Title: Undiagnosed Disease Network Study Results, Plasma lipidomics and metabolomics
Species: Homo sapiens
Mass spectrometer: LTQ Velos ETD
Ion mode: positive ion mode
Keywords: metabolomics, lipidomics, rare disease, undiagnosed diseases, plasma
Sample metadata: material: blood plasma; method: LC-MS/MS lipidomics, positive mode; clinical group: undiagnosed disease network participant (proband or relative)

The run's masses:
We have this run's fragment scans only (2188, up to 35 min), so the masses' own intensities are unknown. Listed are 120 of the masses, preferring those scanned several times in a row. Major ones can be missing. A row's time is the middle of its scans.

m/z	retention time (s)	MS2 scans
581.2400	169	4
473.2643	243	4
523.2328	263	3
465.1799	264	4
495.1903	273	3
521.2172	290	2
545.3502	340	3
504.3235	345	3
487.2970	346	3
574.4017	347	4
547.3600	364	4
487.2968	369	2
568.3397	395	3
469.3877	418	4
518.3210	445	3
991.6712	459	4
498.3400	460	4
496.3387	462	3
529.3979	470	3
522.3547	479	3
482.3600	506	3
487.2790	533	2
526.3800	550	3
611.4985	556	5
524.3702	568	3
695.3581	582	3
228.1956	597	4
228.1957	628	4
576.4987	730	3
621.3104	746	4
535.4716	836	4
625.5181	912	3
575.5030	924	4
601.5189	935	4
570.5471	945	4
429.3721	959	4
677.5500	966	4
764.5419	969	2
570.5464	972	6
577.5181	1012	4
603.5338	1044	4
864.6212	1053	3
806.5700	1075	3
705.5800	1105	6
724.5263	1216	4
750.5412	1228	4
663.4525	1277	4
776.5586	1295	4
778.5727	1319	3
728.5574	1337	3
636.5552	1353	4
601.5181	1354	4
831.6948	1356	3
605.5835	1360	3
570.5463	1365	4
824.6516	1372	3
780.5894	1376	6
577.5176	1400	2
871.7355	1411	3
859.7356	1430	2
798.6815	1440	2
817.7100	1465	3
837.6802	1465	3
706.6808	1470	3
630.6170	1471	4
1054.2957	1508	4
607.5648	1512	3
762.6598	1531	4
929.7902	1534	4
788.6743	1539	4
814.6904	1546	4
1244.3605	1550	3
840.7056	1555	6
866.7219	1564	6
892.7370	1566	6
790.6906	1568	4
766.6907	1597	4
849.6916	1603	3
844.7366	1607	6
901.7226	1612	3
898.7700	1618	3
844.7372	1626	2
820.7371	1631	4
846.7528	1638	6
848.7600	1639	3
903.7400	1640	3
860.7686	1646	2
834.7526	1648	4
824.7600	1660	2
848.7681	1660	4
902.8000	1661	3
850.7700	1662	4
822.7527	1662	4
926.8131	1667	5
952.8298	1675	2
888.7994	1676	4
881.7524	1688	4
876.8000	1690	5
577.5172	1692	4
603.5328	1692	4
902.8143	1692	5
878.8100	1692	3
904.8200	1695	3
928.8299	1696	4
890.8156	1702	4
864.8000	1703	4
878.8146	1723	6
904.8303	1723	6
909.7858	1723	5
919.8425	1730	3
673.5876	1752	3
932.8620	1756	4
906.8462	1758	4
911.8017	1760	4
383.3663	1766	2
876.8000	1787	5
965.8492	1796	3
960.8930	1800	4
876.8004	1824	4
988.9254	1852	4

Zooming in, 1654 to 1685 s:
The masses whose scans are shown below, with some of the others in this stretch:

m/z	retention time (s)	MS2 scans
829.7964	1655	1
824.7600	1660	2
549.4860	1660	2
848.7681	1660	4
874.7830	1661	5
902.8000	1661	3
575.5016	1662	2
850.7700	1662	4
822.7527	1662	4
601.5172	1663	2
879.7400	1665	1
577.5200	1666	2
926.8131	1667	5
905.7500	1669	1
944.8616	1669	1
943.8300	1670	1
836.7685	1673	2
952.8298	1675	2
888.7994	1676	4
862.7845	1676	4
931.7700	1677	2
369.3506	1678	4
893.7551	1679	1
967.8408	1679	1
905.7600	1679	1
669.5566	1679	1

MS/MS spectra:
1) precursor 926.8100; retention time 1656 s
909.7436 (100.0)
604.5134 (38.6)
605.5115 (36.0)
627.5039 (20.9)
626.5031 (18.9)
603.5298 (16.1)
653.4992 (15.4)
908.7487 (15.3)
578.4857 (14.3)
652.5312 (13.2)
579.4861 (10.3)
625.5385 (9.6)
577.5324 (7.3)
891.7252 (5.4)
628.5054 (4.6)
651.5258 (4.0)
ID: Tentative composition C59H106NO6+. The selected precursor is its M+2 isotope peak.

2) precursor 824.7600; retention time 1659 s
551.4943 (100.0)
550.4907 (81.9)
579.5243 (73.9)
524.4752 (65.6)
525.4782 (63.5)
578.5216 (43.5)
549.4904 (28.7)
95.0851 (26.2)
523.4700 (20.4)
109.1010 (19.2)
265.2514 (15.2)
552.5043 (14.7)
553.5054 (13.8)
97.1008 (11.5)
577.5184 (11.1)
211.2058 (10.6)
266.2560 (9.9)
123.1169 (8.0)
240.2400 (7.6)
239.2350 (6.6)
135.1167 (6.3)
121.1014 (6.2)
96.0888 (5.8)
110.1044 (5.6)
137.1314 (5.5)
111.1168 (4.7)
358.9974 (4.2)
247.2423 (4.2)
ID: Tentative composition C51H100NO6+. The selected precursor is its M+2 isotope peak.

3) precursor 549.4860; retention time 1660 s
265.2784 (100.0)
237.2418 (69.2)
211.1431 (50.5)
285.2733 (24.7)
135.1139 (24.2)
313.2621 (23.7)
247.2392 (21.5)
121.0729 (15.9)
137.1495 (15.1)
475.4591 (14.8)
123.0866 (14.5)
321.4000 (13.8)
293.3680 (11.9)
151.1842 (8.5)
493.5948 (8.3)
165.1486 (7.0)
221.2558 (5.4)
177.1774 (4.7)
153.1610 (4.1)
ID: The ion is C35H65O4+. This scan alone may not settle the call.

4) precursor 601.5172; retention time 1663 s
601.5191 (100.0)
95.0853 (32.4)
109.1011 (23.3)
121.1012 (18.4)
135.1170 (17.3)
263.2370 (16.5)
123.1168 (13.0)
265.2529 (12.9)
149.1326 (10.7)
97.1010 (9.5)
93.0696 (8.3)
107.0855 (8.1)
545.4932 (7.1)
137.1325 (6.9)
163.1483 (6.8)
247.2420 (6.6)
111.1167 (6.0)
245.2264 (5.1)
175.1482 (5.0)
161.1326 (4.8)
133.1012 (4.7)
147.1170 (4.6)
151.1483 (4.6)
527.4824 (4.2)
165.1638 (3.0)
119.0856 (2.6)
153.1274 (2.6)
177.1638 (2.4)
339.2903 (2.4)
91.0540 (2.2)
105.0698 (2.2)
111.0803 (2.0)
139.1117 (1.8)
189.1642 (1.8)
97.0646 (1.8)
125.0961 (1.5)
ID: Tentative composition C39H69O4+.
Fragment ions: m/z 91.0540 C7H7+; m/z 93.0696 C7H9+; m/z 95.0853 C7H11+; m/z 97.0646 C6H9O+; m/z 97.1010 C7H13+; m/z 105.0698 C8H9+; m/z 107.0855 C8H11+; m/z 109.1011 C8H13+; m/z 111.0803 C7H11O+; m/z 111.1167 C8H15+; m/z 119.0856 C9H11+; m/z 121.1012 C9H13+; m/z 123.1168 C9H15+; m/z 125.0961 C8H13O+; m/z 133.1012 C10H13+; m/z 135.1170 C10H15+; m/z 137.1325 C10H17+; m/z 139.1117 C9H15O+; m/z 147.1170 C11H15+; m/z 149.1326 C11H17+; m/z 151.1483 C11H19+; m/z 153.1274 C10H17O+; m/z 161.1326 C12H17+; m/z 163.1483 C12H19+; m/z 165.1638 C12H21+; m/z 175.1482 C13H19+; m/z 177.1638 C13H21+; m/z 189.1642 C14H21+; m/z 245.2264 C18H29+; m/z 247.2420 C18H31+; m/z 263.2370 C18H31O+; m/z 265.2529 C18H33O+; m/z 339.2903 C21H39O3+; m/z 527.4824 C36H63O2+ (C3H6O2 lost); m/z 545.4932 C36H65O3+ (C3H4O lost); m/z 601.5191 C39H69O4+ (precursor)

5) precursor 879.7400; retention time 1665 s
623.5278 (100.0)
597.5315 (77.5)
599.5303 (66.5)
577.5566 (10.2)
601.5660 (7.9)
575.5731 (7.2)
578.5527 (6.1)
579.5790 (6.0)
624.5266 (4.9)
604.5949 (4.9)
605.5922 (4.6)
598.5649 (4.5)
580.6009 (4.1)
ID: Tentative composition C55H100NaO6+. This scan alone may not settle the call.

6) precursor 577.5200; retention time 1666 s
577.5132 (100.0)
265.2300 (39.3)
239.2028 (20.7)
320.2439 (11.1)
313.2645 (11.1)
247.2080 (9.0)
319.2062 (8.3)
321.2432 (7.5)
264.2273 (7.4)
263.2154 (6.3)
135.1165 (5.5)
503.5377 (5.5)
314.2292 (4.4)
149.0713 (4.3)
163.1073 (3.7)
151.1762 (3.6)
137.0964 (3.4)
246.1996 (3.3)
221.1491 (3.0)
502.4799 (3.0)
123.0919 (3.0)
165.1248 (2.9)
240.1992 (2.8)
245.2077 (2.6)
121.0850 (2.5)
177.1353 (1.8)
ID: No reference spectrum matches. Formula: undetermined. By mass alone: 163.1073 C6H15N2O3+, 137.0964 C9H13O+, 135.1165 C10H15+, 123.0919 C7H11N2+.

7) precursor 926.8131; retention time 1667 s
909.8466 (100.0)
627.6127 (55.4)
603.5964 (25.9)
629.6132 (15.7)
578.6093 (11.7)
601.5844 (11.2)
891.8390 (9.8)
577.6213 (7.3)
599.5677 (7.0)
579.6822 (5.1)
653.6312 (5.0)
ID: Tentative composition C59H108NO6+. This scan alone may not settle the call.

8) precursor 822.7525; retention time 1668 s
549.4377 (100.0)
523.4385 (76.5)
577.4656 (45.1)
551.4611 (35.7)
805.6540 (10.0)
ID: Tentative composition C51H100NO6+. This scan alone may not settle the call. Some main peaks are unassigned, so the spectrum may be mixed.

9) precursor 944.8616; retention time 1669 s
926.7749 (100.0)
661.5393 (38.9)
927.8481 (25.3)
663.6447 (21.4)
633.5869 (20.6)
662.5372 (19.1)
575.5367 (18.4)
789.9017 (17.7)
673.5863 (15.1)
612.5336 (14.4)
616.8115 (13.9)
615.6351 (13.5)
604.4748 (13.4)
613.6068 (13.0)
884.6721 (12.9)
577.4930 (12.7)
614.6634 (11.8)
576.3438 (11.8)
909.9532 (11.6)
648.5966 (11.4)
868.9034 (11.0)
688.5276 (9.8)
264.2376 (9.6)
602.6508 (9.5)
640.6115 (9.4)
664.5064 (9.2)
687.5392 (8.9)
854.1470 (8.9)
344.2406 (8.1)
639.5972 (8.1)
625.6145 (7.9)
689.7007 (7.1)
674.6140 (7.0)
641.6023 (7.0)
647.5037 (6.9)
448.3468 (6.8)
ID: Tentative composition C60H114NO6+.

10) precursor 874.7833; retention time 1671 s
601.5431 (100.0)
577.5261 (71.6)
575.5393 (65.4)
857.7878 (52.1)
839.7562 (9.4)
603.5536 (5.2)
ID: Tentative composition C55H104NO6+.
Fragment ions: m/z 575.5393 C38H71O3+; m/z 601.5431 C39H71NO3+•; m/z 603.5536 C36H75O6+

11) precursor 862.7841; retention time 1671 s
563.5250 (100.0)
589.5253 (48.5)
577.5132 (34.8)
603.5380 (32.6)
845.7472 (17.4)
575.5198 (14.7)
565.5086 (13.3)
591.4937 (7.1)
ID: Tentative composition C54H104NO6+.

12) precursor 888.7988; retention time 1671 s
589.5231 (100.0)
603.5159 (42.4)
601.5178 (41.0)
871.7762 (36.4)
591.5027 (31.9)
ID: The ion is C56H106NO6+. This scan alone may not settle the call.

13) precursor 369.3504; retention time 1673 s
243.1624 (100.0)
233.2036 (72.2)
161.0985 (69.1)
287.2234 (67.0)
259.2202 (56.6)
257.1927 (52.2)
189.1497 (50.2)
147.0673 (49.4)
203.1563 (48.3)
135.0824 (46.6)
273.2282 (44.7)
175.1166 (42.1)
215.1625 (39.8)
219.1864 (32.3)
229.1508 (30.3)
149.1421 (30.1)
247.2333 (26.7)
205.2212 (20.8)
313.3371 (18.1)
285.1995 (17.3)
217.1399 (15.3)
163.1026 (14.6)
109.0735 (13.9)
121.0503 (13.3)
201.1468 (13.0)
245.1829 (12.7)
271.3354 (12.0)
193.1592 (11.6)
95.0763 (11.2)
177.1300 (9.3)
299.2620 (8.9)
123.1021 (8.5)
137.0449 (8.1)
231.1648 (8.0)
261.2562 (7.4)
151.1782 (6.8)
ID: The ion is C27H45+. This scan alone may not settle the call. Some main peaks are unassigned, so the spectrum may be mixed.

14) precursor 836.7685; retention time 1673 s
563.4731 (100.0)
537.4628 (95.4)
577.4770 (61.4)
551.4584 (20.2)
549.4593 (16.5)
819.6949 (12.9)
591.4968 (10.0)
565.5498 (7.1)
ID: Tentative composition C52H102NO6+. Some main peaks are unassigned, so the spectrum may be mixed.

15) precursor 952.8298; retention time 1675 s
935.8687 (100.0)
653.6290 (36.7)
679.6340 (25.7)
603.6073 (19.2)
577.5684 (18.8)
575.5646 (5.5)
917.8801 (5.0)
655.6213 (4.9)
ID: Tentative composition C61H110NO6+. This scan alone may not settle the call.

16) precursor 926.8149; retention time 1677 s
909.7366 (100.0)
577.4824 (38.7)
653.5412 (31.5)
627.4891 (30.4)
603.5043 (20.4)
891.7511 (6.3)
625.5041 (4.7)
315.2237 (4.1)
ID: The ion is C59H108NO6+. This scan alone may not settle the call.

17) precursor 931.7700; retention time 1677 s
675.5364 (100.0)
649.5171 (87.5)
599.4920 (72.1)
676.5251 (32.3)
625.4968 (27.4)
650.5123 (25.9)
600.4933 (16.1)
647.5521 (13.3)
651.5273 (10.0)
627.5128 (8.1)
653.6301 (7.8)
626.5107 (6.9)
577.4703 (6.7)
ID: The ion is C59H104NaO6+. This scan alone may not settle the call.

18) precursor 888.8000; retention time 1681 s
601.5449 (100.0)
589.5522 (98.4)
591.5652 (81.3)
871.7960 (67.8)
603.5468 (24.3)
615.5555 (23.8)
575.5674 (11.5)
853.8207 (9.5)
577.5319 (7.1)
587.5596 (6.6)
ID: Tentative composition C56H106NO6+.

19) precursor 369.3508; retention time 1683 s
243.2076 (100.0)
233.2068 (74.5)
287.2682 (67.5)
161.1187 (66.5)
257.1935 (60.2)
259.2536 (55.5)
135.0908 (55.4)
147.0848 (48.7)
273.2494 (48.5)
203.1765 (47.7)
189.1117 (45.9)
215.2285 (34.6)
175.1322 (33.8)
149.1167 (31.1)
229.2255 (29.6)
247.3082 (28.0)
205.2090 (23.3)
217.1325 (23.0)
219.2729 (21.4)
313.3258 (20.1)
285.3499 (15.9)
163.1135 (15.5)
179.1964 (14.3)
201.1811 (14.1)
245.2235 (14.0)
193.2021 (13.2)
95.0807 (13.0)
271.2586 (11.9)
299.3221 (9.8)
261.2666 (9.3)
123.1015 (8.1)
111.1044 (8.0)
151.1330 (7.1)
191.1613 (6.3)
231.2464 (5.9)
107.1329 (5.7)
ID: Tentative composition C27H45+. This scan alone may not settle the call. Some main peaks are unassigned, so the spectrum may be mixed.

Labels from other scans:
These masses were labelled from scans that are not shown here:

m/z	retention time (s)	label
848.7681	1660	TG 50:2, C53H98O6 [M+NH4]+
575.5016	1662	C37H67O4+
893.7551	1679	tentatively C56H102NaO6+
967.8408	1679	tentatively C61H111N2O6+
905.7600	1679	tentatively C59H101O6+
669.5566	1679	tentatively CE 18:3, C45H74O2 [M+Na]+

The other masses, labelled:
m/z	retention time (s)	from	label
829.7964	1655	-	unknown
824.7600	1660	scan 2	perhaps an isotope peak of C51H100NO6+
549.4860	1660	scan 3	probably C35H65O4+
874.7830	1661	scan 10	tentatively C55H104NO6+
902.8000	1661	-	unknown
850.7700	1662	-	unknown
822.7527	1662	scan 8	tentatively C51H100NO6+ (the spectrum may be mixed)
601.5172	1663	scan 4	tentatively C39H69O4+
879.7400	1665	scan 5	tentatively C55H100NaO6+
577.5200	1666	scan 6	unknown
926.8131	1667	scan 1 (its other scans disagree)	perhaps an isotope peak of C59H106NO6+
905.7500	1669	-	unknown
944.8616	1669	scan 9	tentatively C60H114NO6+
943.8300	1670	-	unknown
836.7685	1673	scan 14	tentatively C52H102NO6+ (the spectrum may be mixed)
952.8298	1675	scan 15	tentatively C61H110NO6+
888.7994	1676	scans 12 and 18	probably C56H106NO6+
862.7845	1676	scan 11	tentatively C54H104NO6+
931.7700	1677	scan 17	probably C59H104NaO6+
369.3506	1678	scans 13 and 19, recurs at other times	probably C27H45+ (the spectrum may be mixed) (perhaps background, or a peak's tail)